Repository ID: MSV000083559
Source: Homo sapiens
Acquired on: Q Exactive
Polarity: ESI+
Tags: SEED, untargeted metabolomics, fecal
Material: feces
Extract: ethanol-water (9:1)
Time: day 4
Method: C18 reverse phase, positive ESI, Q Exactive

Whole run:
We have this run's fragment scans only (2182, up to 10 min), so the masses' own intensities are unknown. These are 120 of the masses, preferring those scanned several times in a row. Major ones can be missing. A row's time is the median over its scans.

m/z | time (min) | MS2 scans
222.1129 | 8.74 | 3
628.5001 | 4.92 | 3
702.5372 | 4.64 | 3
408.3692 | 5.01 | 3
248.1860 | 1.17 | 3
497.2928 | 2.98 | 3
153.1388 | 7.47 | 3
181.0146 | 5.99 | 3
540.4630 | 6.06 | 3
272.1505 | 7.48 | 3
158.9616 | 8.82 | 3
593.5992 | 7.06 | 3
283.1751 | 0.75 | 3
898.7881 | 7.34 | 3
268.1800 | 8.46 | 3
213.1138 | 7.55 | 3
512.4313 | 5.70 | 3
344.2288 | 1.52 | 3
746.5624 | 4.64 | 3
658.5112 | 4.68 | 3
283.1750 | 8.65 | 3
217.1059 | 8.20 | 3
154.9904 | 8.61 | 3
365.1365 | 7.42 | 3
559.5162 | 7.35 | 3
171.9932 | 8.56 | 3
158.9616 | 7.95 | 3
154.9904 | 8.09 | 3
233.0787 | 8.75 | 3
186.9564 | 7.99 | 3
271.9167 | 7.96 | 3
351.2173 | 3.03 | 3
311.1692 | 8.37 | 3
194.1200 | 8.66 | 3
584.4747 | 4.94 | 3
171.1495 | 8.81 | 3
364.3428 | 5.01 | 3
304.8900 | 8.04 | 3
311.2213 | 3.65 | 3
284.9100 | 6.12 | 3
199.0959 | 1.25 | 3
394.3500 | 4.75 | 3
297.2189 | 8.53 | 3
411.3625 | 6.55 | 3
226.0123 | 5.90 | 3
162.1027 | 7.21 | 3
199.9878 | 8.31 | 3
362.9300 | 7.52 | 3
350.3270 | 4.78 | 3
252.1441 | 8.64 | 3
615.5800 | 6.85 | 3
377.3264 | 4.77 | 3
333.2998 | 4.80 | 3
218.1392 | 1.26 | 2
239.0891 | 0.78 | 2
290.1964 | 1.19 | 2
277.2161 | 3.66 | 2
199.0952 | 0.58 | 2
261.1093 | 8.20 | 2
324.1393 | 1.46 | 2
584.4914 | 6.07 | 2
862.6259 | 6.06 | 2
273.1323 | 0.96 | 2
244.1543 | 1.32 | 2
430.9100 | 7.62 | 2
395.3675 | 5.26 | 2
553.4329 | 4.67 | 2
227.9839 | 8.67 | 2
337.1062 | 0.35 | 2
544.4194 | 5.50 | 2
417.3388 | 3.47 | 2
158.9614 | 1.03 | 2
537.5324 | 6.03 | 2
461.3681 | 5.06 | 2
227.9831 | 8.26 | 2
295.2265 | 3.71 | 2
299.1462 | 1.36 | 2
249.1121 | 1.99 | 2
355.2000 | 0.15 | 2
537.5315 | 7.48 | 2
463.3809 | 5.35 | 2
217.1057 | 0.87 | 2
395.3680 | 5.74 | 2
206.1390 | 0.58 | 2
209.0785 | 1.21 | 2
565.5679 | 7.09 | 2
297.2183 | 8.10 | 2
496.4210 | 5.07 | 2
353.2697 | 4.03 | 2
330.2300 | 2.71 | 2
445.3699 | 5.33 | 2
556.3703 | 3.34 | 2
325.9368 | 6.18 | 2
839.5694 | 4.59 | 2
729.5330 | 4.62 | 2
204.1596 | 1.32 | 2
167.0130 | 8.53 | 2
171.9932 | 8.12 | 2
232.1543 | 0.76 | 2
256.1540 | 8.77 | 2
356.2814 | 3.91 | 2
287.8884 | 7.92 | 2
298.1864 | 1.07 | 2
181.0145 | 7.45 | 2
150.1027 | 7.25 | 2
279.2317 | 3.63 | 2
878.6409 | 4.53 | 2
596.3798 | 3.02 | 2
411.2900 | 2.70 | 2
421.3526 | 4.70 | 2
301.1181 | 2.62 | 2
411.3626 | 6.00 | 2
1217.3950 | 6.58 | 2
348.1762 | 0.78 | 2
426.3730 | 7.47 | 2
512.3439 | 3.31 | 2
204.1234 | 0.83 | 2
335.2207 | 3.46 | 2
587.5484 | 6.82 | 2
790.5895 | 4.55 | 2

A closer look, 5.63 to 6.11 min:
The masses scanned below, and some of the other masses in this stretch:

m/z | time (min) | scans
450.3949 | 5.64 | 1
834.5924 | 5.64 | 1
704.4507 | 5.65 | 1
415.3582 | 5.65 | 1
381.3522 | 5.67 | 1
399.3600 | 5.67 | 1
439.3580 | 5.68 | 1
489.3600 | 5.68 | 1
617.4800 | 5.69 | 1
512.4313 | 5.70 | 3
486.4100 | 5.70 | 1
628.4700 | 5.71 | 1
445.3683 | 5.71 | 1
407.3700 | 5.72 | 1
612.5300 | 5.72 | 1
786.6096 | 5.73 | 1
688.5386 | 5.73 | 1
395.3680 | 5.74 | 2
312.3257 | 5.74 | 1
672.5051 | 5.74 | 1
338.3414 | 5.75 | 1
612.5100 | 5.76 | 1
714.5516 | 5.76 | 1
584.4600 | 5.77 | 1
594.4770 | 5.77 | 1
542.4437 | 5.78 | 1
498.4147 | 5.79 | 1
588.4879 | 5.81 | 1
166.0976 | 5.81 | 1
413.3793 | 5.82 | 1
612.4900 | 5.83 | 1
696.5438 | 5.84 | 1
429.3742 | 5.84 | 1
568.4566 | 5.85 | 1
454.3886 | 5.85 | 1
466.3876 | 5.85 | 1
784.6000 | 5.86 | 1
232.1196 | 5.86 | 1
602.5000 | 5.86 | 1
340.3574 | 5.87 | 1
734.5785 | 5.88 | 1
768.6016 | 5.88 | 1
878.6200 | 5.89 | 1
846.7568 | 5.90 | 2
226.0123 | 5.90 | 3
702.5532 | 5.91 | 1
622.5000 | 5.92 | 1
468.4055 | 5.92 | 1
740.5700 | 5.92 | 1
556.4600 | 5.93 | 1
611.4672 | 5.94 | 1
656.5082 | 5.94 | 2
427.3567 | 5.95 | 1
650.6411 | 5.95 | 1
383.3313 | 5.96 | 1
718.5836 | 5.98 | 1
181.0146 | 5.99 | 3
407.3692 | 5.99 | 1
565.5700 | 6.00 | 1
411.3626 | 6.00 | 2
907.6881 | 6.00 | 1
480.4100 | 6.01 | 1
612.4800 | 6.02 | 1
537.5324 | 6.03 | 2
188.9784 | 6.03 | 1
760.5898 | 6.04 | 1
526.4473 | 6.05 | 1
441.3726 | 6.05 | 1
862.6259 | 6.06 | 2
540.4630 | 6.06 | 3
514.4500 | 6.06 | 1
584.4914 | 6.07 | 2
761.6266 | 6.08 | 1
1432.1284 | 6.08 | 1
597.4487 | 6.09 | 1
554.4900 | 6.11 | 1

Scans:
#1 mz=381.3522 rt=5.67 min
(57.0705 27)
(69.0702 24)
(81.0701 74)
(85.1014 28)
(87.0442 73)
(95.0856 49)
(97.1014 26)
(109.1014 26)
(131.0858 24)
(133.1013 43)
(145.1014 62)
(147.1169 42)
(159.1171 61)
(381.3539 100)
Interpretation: Low-mass fragments fit 159.1171 C12H15+, 147.1169 C11H15+, 145.1014 C11H13+, 133.1013 C10H13+, 131.0858 C10H11+, 109.1014 C8H13+, 97.1014 C7H13+, 95.0856 C7H11+, 87.0442 C4H7O2+, 85.1014 C6H13+, 81.0701 C6H9+, 69.0702 C5H9+, 57.0705 C4H9+. Formula: undetermined. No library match.

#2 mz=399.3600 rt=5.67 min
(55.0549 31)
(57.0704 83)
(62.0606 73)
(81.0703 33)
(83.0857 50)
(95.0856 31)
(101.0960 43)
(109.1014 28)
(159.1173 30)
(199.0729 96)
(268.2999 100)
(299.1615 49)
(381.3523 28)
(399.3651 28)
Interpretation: Low-mass fragments fit 159.1173 C12H15+, 109.1014 C8H13+, 95.0856 C7H11+, 83.0857 C6H11+, 81.0703 C6H9+, 62.0606 C2H8NO+, 57.0704 C4H9+, 55.0549 C4H7+. Formula: undetermined. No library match.

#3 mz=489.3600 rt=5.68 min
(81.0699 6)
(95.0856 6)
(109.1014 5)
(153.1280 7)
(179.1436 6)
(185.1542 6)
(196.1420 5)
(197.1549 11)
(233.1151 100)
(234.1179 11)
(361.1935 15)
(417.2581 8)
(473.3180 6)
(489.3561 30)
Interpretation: Low-mass fragments fit 153.1280 C10H17O+, 95.0856 C7H11+, 81.0699 C6H9+. Formula: undetermined. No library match.

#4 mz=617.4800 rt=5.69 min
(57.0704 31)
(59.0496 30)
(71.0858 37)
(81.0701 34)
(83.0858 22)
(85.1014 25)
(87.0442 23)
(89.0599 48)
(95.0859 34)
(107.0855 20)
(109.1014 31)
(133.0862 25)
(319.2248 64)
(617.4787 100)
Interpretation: Ion formula probably C36H66NaO6+.
Peak formulas, by exact mass:
57.0704 = C4H9+
59.0496 = C3H7O+
71.0858 = C5H11+
81.0701 = C6H9+
83.0858 = C6H11+
85.1014 = C6H13+
87.0442 = C4H7O2+
95.0859 = C7H11+
107.0855 = C8H11+
109.1014 = C8H13+
319.2248 = C18H32NaO3+
617.4787 = C36H66NaO6+ precursor

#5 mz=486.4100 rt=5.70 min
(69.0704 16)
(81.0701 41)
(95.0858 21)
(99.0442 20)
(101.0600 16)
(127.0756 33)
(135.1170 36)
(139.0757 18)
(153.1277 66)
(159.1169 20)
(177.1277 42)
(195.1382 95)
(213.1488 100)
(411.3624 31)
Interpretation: Low-mass fragments fit 159.1169 C12H15+, 135.1170 C10H15+, 101.0600 C5H9O2+, 95.0858 C7H11+, 81.0701 C6H9+, 69.0704 C5H9+. Formula: undetermined. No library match.

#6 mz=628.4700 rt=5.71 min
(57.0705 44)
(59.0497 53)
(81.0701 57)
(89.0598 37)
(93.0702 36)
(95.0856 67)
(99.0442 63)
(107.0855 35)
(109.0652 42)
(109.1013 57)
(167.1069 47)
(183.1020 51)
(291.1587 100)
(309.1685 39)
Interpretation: Low-mass fragments fit 109.1013 C8H13+, 109.0652 C7H9O+, 107.0855 C8H11+, 95.0856 C7H11+, 93.0702 C7H9+, 89.0598 C4H9O2+, 81.0701 C6H9+, 59.0497 C3H7O+, 57.0705 C4H9+. Formula: undetermined. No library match.

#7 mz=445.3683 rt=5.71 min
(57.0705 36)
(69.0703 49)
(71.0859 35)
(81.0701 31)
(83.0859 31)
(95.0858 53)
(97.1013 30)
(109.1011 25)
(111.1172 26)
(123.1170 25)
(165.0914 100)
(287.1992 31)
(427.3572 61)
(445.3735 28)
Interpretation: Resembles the [M+H-H2O]+ spectrum of cholestan-6-oxo-3,5-diol (LMST01010126) (CC(C)CCCC(C)C1CCC2C3CC(=O)C4(O)CC(O)CCC4(C)C3CCC12C, m/z 401.3414); the precursor differs by +C2H4O. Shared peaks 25, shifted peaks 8. Ion formula C29H49O3+. The formula is firmer than the structure.
Peak formulas, by exact mass:
57.0705 = C4H9+
69.0703 = C5H9+
71.0859 = C5H11+
81.0701 = C6H9+
83.0859 = C6H11+
95.0858 = C7H11+
97.1013 = C7H13+
109.1011 = C8H13+
111.1172 = C8H15+
123.1170 = C9H15+
165.0914 = C10H13O2+
427.3572 = C29H47O2+ (H2O lost)
445.3735 = C29H49O3+ precursor

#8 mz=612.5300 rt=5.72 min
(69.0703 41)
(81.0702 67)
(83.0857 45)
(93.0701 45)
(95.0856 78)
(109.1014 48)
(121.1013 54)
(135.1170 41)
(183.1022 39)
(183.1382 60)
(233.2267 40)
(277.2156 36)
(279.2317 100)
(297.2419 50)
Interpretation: Low-mass fragments fit 135.1170 C10H15+, 121.1013 C9H13+, 109.1014 C8H13+, 95.0856 C7H11+, 93.0701 C7H9+, 83.0857 C6H11+, 81.0702 C6H9+, 69.0703 C5H9+. Formula: undetermined. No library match.

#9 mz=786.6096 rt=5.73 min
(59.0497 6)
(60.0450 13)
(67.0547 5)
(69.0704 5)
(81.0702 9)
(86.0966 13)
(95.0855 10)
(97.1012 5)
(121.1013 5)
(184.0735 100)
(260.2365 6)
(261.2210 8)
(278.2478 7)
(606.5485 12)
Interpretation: Losses from the precursor: C6H12O6 to 606.5485. Low-mass fragments fit 121.1013 C9H13+, 97.1012 C7H13+, 95.0855 C7H11+, 86.0966 C5H12N+, 81.0702 C6H9+, 69.0704 C5H9+, 67.0547 C5H7+, 60.0450 C2H6NO+, 59.0497 C3H7O+. Formula: undetermined. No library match.

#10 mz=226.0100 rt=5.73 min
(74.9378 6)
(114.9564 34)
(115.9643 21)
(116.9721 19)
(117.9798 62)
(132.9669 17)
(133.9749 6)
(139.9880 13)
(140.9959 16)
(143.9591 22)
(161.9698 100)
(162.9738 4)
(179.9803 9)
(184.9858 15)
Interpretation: Reads as inorganic or metal-containing ion. Estimated probability 0.80.

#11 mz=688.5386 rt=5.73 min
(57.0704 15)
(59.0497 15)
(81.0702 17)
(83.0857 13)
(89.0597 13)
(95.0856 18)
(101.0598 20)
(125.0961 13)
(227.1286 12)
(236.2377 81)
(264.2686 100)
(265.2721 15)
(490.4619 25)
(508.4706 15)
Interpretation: Probably HexCer 32:1;O3, C38H73NO9, as [M+H]+. Estimated probability 0.73.
Peak formulas, by exact mass:
57.0704 = C4H9+
59.0497 = C3H7O+
81.0702 = C6H9+
83.0857 = C6H11+
95.0856 = C7H11+
101.0598 = C5H9O2+
125.0961 = C8H13O+
227.1286 = C12H19O4+
236.2377 = C16H30N+
264.2686 = C18H34N+
490.4619 = C32H60NO2+ (C6H14O7 lost)
508.4706 = C32H62NO3+ (C6H12O6 lost)

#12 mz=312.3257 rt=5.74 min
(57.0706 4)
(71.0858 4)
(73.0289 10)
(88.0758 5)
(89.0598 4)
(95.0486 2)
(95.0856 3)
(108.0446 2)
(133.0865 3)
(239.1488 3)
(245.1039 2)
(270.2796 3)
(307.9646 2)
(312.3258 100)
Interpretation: Ion formula probably C20H42NO+. A better scan would help confirm this.

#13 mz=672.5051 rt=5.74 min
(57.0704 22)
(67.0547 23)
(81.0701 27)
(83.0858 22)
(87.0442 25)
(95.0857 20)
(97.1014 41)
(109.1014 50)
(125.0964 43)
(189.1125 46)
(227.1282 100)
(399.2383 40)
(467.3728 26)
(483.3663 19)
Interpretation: Ion formula probably C37H70NO9+.
Peak formulas, by exact mass:
57.0704 = C4H9+
67.0547 = C5H7+
81.0701 = C6H9+
83.0858 = C6H11+
87.0442 = C4H7O2+
95.0857 = C7H11+
97.1014 = C7H13+
109.1014 = C8H13+
125.0964 = C8H13O+
189.1125 = C9H17O4+
227.1282 = C12H19O4+
399.2383 = C21H35O7+
467.3728 = C28H51O5+
483.3663 = C28H51O6+ (C9H19NO3 lost)

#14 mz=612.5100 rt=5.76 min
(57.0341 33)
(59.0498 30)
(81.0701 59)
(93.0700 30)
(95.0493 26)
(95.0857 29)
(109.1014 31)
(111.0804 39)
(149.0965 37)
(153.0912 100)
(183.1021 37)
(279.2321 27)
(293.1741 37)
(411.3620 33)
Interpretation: Low-mass fragments fit 149.0965 C10H13O+, 109.1014 C8H13+, 95.0857 C7H11+, 93.0700 C7H9+, 81.0701 C6H9+, 59.0498 C3H7O+, 57.0341 C3H5O+. Formula: undetermined. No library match.

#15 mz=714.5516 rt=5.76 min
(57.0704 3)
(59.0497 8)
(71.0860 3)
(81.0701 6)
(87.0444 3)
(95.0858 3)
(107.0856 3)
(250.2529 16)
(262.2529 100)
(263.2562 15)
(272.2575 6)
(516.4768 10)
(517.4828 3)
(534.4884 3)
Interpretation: Probably HexCer 34:2;O3, C40H75NO9, as [M+H]+. Estimated probability 0.70.
Peak formulas, by exact mass:
59.0497 = C3H7O+
81.0701 = C6H9+
250.2529 = C17H32N+
262.2529 = C18H32N+
272.2575 = C16H34NO2+
516.4768 = C34H62NO2+ (C6H14O7 lost)

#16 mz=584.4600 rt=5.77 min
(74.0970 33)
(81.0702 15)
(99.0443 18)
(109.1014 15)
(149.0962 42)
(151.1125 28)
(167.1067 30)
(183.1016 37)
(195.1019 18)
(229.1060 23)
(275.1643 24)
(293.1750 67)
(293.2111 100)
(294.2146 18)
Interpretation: Low-mass fragments fit 151.1125 C10H15O+, 109.1014 C8H13+, 99.0443 C5H7O2+, 81.0702 C6H9+, 74.0970 C4H12N+. Formula: undetermined. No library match.

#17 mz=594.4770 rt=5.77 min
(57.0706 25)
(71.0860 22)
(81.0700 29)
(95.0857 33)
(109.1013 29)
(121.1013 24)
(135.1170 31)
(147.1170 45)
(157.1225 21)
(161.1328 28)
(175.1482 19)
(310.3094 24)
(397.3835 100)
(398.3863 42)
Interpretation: Ion formula C35H64NO6+; adduct and structure open. A better scan would help confirm this. Estimated probability 0.94.
Peak formulas, by exact mass:
57.0706 = C4H9+
71.0860 = C5H11+
81.0700 = C6H9+
95.0857 = C7H11+
109.1013 = C8H13+
121.1013 = C9H13+
135.1170 = C10H15+
147.1170 = C11H15+
157.1225 = C9H17O2+
161.1328 = C12H17+
175.1482 = C13H19+
310.3094 = C20H40NO+
397.3835 = C29H49+ (C6H15NO6 lost)

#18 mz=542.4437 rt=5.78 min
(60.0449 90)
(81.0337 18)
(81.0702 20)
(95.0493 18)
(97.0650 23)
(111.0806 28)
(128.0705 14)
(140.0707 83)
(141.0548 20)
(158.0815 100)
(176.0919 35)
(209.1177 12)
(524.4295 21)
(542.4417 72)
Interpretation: Ion formula probably C31H60NO6+. A better scan would help confirm this. Estimated probability 0.77.
Peak formulas, by exact mass:
81.0337 = C5H5O+
81.0702 = C6H9+
95.0493 = C6H7O+
97.0650 = C6H9O+
111.0806 = C7H11O+
141.0548 = C7H9O3+
158.0815 = C7H12NO3+
176.0919 = C7H14NO4+
209.1177 = C12H17O3+
524.4295 = C31H58NO5+ (H2O lost)
542.4417 = C31H60NO6+ precursor

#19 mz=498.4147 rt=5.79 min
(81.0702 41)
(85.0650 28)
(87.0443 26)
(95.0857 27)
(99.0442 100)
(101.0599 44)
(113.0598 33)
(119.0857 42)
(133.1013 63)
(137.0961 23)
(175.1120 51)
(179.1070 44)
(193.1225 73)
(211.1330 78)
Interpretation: Ion formula probably C29H56NO5+. Another ion of the same compound would help confirm this. Estimated probability 0.73.
Peak formulas, by exact mass:
81.0702 = C6H9+
85.0650 = C5H9O+
87.0443 = C4H7O2+
95.0857 = C7H11+
99.0442 = C5H7O2+
101.0599 = C5H9O2+
113.0598 = C6H9O2+
119.0857 = C9H11+
133.1013 = C10H13+
137.0961 = C9H13O+
175.1120 = C12H15O+
179.1070 = C11H15O2+
193.1225 = C12H17O2+
211.1330 = C12H19O3+

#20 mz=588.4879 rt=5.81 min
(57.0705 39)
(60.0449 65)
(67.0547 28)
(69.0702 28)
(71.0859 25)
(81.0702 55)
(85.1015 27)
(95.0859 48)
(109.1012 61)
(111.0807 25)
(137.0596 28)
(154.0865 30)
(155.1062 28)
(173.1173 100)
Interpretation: Low-mass fragments fit 111.0807 C7H11O+, 109.1012 C8H13+, 95.0859 C7H11+, 85.1015 C6H13+, 81.0702 C6H9+, 71.0859 C5H11+, 69.0702 C5H9+, 67.0547 C5H7+, 60.0449 C2H6NO+, 57.0705 C4H9+. Formula: undetermined. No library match.

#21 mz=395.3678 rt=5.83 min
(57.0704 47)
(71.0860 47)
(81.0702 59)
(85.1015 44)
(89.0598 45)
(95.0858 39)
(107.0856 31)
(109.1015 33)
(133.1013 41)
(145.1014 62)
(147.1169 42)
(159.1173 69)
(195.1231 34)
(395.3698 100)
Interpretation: C29H47+; most likely C29H50O2 as [M+H-2H2O]+. No structure assigned. Estimated probability 0.85.
Peak formulas, by exact mass:
57.0704 = C4H9+
71.0860 = C5H11+
81.0702 = C6H9+
85.1015 = C6H13+
95.0858 = C7H11+
107.0856 = C8H11+
109.1015 = C8H13+
133.1013 = C10H13+
145.1014 = C11H13+
147.1169 = C11H15+
159.1173 = C12H15+
395.3698 = C29H47+ precursor

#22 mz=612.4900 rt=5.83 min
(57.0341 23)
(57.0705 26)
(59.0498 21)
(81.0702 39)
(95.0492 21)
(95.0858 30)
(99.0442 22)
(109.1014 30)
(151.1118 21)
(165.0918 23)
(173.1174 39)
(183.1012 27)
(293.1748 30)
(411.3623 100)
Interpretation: Low-mass fragments fit 109.1014 C8H13+, 95.0858 C7H11+, 81.0702 C6H9+, 59.0498 C3H7O+, 57.0705 C4H9+, 57.0341 C3H5O+. Formula: undetermined. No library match.

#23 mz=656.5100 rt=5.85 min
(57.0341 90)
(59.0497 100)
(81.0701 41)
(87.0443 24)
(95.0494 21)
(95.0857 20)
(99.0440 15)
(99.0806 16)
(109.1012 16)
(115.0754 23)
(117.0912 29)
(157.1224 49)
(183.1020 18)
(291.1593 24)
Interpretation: C37H70NO8+; most likely C37H66O8 as [M+NH4]+. No structure assigned. A better scan would help confirm this. Estimated probability 0.86.
Peak formulas, by exact mass:
57.0341 = C3H5O+
59.0497 = C3H7O+
81.0701 = C6H9+
87.0443 = C4H7O2+
95.0494 = C6H7O+
95.0857 = C7H11+
99.0440 = C5H7O2+
99.0806 = C6H11O+
109.1012 = C8H13+
115.0754 = C6H11O2+
117.0912 = C6H13O2+
157.1224 = C9H17O2+
183.1020 = C10H15O3+
291.1593 = C17H23O4+

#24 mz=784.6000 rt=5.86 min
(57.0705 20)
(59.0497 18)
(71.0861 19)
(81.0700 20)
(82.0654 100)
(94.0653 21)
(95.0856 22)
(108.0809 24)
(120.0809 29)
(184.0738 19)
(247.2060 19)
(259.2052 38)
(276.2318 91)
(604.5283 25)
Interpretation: Low-mass fragments fit 120.0809 C8H10N+, 108.0809 C7H10N+, 95.0856 C7H11+, 94.0653 C6H8N+, 82.0654 C5H8N+, 81.0700 C6H9+, 71.0861 C5H11+, 59.0497 C3H7O+, 57.0705 C4H9+. Formula: undetermined. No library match.

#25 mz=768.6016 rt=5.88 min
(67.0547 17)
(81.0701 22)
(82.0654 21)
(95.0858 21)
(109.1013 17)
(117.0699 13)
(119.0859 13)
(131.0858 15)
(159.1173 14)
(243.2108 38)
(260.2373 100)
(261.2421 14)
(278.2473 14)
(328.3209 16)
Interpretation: A weak lead: HexCer 38:3;O3, C44H81NO9, [M+H]+. Estimated probability 0.87.
Peak formulas, by exact mass:
67.0547 = C5H7+
81.0701 = C6H9+
82.0654 = C5H8N+
95.0858 = C7H11+
109.1013 = C8H13+
117.0699 = C9H9+
119.0859 = C9H11+
131.0858 = C10H11+
159.1173 = C12H15+
243.2108 = C18H27+
260.2373 = C18H30N+
278.2473 = C18H32NO+
328.3209 = C20H42NO2+

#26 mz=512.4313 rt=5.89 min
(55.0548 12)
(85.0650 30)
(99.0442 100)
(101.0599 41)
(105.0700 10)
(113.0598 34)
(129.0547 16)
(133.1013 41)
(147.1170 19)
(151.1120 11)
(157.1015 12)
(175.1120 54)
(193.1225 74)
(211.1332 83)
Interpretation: C30H58NO5+; most likely C30H54O5 as [M+NH4]+. No structure assigned. Estimated probability 0.78.
Peak formulas, by exact mass:
55.0548 = C4H7+
85.0650 = C5H9O+
99.0442 = C5H7O2+
101.0599 = C5H9O2+
105.0700 = C8H9+
113.0598 = C6H9O2+
129.0547 = C6H9O3+
133.1013 = C10H13+
147.1170 = C11H15+
151.1120 = C10H15O+
157.1015 = C12H13+
175.1120 = C12H15O+
193.1225 = C12H17O2+
211.1332 = C12H19O3+

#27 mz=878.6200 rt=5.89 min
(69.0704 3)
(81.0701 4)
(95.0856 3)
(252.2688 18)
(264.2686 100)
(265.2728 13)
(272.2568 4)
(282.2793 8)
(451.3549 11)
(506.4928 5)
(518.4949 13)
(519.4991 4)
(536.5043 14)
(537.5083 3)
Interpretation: A weak lead: Hex2Cer 34:1;O3, C46H87NO14, [M+H]+. Estimated probability 0.72.
Peak formulas, by exact mass:
81.0701 = C6H9+
252.2688 = C17H34N+
264.2686 = C18H34N+
282.2793 = C18H36NO+
506.4928 = C33H64NO2+
518.4949 = C34H64NO2+
536.5043 = C34H66NO3+

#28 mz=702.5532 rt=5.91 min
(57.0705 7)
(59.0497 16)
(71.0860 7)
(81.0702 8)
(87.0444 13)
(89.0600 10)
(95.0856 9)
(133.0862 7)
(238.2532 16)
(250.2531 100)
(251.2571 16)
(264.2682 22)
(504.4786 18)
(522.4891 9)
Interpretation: C39H76NO9+; most likely C39H75NO9 as [M+H]+. No structure assigned. Estimated probability 0.99.
Peak formulas, by exact mass:
57.0705 = C4H9+
59.0497 = C3H7O+
71.0860 = C5H11+
81.0702 = C6H9+
87.0444 = C4H7O2+
95.0856 = C7H11+
238.2532 = C16H32N+
250.2531 = C17H32N+
264.2682 = C18H34N+
504.4786 = C33H62NO2+ (C6H14O7 lost)
522.4891 = C33H64NO3+ (C6H12O6 lost)

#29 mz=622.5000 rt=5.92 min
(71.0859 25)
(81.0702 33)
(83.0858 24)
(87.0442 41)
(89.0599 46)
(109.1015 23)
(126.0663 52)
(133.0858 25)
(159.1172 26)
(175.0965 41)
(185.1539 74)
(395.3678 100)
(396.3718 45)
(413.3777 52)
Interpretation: Low-mass fragments fit 159.1172 C12H15+, 126.0663 C5H8N3O+, 109.1015 C8H13+, 89.0599 C4H9O2+, 87.0442 C4H7O2+, 83.0858 C6H11+, 81.0702 C6H9+, 71.0859 C5H11+. Formula: undetermined. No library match.

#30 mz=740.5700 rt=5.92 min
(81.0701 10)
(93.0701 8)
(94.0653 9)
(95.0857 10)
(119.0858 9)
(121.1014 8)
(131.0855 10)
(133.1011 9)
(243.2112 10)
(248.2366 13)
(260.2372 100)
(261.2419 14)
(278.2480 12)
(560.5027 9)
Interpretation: A weak lead: HexCer 36:3;O3, C42H77NO9, [M+H]+. Estimated probability 0.73.
Peak formulas, by exact mass:
81.0701 = C6H9+
93.0701 = C7H9+
94.0653 = C6H8N+
95.0857 = C7H11+
119.0858 = C9H11+
121.1014 = C9H13+
131.0855 = C10H11+
133.1011 = C10H13+
243.2112 = C18H27+
248.2366 = C17H30N+
260.2372 = C18H30N+
278.2480 = C18H32NO+
560.5027 = C36H66NO3+ (C6H12O6 lost)

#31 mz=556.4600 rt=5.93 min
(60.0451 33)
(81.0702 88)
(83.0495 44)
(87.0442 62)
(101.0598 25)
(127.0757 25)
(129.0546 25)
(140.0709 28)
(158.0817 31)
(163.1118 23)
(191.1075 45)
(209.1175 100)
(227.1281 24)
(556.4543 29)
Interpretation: Ion formula probably C32H62NO6+. Estimated probability 0.88.
Peak formulas, by exact mass:
81.0702 = C6H9+
83.0495 = C5H7O+
87.0442 = C4H7O2+
101.0598 = C5H9O2+
127.0757 = C7H11O2+
129.0546 = C6H9O3+
158.0817 = C7H12NO3+
163.1118 = C11H15O+
191.1075 = C12H15O2+
209.1175 = C12H17O3+
227.1281 = C12H19O4+
556.4543 = C32H62NO6+ precursor

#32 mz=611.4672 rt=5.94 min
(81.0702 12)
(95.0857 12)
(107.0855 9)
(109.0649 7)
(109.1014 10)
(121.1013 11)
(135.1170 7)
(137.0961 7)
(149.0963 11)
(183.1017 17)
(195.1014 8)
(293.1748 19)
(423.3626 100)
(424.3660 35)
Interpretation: Ion formula probably C39H63O5+. This spectrum alone may not be enough to confirm it. Estimated probability 0.56.
Peak formulas, by exact mass:
81.0702 = C6H9+
95.0857 = C7H11+
107.0855 = C8H11+
109.0649 = C7H9O+
109.1014 = C8H13+
121.1013 = C9H13+
135.1170 = C10H15+
137.0961 = C9H13O+
149.0963 = C10H13O+
183.1017 = C10H15O3+
195.1014 = C11H15O3+
293.1748 = C17H25O4+
423.3626 = C30H47O+ (C9H16O4 lost)

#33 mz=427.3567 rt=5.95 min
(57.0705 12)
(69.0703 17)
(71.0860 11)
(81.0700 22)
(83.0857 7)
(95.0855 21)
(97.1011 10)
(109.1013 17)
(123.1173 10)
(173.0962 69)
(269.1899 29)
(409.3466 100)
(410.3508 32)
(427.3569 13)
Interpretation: C29H47O2+; most likely C29H46O2 as [M+H]+. No structure assigned. Estimated probability 0.86.
Peak formulas, by exact mass:
57.0705 = C4H9+
69.0703 = C5H9+
71.0860 = C5H11+
81.0700 = C6H9+
83.0857 = C6H11+
95.0855 = C7H11+
97.1011 = C7H13+
109.1013 = C8H13+
123.1173 = C9H15+
173.0962 = C12H13O+
269.1899 = C19H25O+ (C10H22O lost)
409.3466 = C29H45O+ (H2O lost)
427.3569 = C29H47O2+ precursor

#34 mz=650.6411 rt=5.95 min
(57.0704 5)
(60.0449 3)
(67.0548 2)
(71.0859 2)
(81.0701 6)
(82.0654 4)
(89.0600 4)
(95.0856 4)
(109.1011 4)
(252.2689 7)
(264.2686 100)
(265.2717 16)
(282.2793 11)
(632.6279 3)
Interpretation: A weak lead: Cer 42:1;O2, C42H83NO3, [M+H]+. Estimated probability 0.70.
Peak formulas, by exact mass:
57.0704 = C4H9+
81.0701 = C6H9+
82.0654 = C5H8N+
95.0856 = C7H11+
109.1011 = C8H13+
252.2689 = C17H34N+
264.2686 = C18H34N+
282.2793 = C18H36NO+

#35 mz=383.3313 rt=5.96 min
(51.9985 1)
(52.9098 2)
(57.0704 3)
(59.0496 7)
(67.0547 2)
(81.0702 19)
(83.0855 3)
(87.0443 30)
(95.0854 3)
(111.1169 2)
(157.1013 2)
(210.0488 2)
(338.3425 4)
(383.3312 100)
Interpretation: Ion formula C27H43O+; adduct and structure open. A better scan would help confirm this.

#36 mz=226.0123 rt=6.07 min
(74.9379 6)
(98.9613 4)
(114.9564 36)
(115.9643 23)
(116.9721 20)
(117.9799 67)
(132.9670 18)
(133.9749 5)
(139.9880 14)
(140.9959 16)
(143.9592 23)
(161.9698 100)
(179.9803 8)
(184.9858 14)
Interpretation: Reads as inorganic or metal-containing ion. Estimated probability 0.80.

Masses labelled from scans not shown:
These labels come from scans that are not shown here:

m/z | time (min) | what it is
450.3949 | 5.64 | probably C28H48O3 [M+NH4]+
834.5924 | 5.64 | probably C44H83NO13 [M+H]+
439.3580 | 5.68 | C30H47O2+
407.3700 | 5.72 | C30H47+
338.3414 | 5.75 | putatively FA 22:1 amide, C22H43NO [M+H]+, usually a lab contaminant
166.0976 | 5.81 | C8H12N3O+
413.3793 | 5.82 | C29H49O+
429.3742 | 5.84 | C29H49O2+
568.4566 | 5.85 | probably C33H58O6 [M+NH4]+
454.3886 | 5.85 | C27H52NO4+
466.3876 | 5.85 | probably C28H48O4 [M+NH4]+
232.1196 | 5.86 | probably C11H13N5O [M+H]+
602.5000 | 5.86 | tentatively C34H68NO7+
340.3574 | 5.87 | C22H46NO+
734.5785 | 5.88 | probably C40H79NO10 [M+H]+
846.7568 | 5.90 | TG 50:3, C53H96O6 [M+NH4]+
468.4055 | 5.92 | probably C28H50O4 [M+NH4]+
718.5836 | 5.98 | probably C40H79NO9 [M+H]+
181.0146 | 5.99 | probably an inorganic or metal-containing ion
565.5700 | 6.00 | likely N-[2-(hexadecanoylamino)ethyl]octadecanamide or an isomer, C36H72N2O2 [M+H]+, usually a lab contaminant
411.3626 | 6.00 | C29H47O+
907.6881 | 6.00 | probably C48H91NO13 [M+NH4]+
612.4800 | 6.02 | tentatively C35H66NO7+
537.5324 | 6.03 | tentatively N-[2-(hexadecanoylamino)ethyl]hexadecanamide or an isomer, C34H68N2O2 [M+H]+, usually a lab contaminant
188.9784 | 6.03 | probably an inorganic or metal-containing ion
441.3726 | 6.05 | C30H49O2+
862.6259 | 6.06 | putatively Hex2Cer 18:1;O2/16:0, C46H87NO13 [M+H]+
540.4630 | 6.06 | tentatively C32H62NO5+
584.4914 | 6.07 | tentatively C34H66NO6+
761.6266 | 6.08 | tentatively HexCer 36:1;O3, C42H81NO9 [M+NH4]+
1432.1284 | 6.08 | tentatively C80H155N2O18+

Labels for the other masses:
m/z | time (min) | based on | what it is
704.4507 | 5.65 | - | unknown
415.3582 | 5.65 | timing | probably [M+H-H2O]+ of the molecule that gives 450.3949 (C28H48O3)
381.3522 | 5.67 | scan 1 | unknown
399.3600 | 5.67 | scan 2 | unknown
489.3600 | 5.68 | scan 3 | unknown
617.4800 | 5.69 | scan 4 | tentatively C36H66NaO6+
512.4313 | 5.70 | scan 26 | probably C30H54O5 [M+NH4]+
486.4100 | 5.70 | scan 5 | unknown
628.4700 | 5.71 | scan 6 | unknown
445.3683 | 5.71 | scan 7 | C29H49O3+
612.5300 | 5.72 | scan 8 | unknown
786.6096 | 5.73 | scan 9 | unknown
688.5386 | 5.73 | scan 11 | likely HexCer 32:1;O3, C38H73NO9 [M+H]+
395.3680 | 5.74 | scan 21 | probably C29H50O2 [M+H-2H2O]+
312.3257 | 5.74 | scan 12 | tentatively C20H42NO+
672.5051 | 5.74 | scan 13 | tentatively C37H70NO9+
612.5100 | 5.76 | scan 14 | unknown
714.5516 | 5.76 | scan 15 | likely HexCer 34:2;O3, C40H75NO9 [M+H]+
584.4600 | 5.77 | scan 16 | unknown
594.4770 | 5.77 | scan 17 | probably C35H64NO6+
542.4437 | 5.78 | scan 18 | tentatively C31H60NO6+
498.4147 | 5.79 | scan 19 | tentatively C29H56NO5+
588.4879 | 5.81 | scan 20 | unknown
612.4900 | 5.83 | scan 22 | unknown
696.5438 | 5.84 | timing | probably [M+H-H2O]+ of the molecule that gives 714.5516 (likely HexCer 34:2;O3)
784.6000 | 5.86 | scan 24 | unknown
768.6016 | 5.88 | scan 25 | tentatively HexCer 38:3;O3, C44H81NO9 [M+H]+
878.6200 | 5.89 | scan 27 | tentatively Hex2Cer 34:1;O3, C46H87NO14 [M+H]+
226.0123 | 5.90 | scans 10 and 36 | probably an inorganic or metal-containing ion
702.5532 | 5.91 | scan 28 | probably C39H75NO9 [M+H]+
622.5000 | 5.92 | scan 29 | unknown
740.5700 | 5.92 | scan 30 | tentatively HexCer 36:3;O3, C42H77NO9 [M+H]+
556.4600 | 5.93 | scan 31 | tentatively C32H62NO6+
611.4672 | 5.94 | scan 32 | tentatively C39H63O5+
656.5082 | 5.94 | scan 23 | probably C37H66O8 [M+NH4]+
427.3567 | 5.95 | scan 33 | probably C29H46O2 [M+H]+
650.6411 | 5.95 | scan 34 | tentatively Cer 42:1;O2, C42H83NO3 [M+H]+
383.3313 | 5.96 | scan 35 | probably C27H43O+
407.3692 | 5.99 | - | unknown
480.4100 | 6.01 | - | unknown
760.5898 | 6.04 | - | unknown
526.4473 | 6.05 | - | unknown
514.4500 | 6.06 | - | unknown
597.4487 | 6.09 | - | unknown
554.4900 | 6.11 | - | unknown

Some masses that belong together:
- At 5.64 min, 2 masses probably come from one molecule, C28H48O3: 450.3949 [M+NH4]+ and 415.3582 [M+H-H2O]+.
- At 5.76 min, 2 masses probably come from one molecule, likely HexCer 34:2;O3 (C40H75NO9): 714.5516 [M+H]+ and 696.5438 [M+H-H2O]+.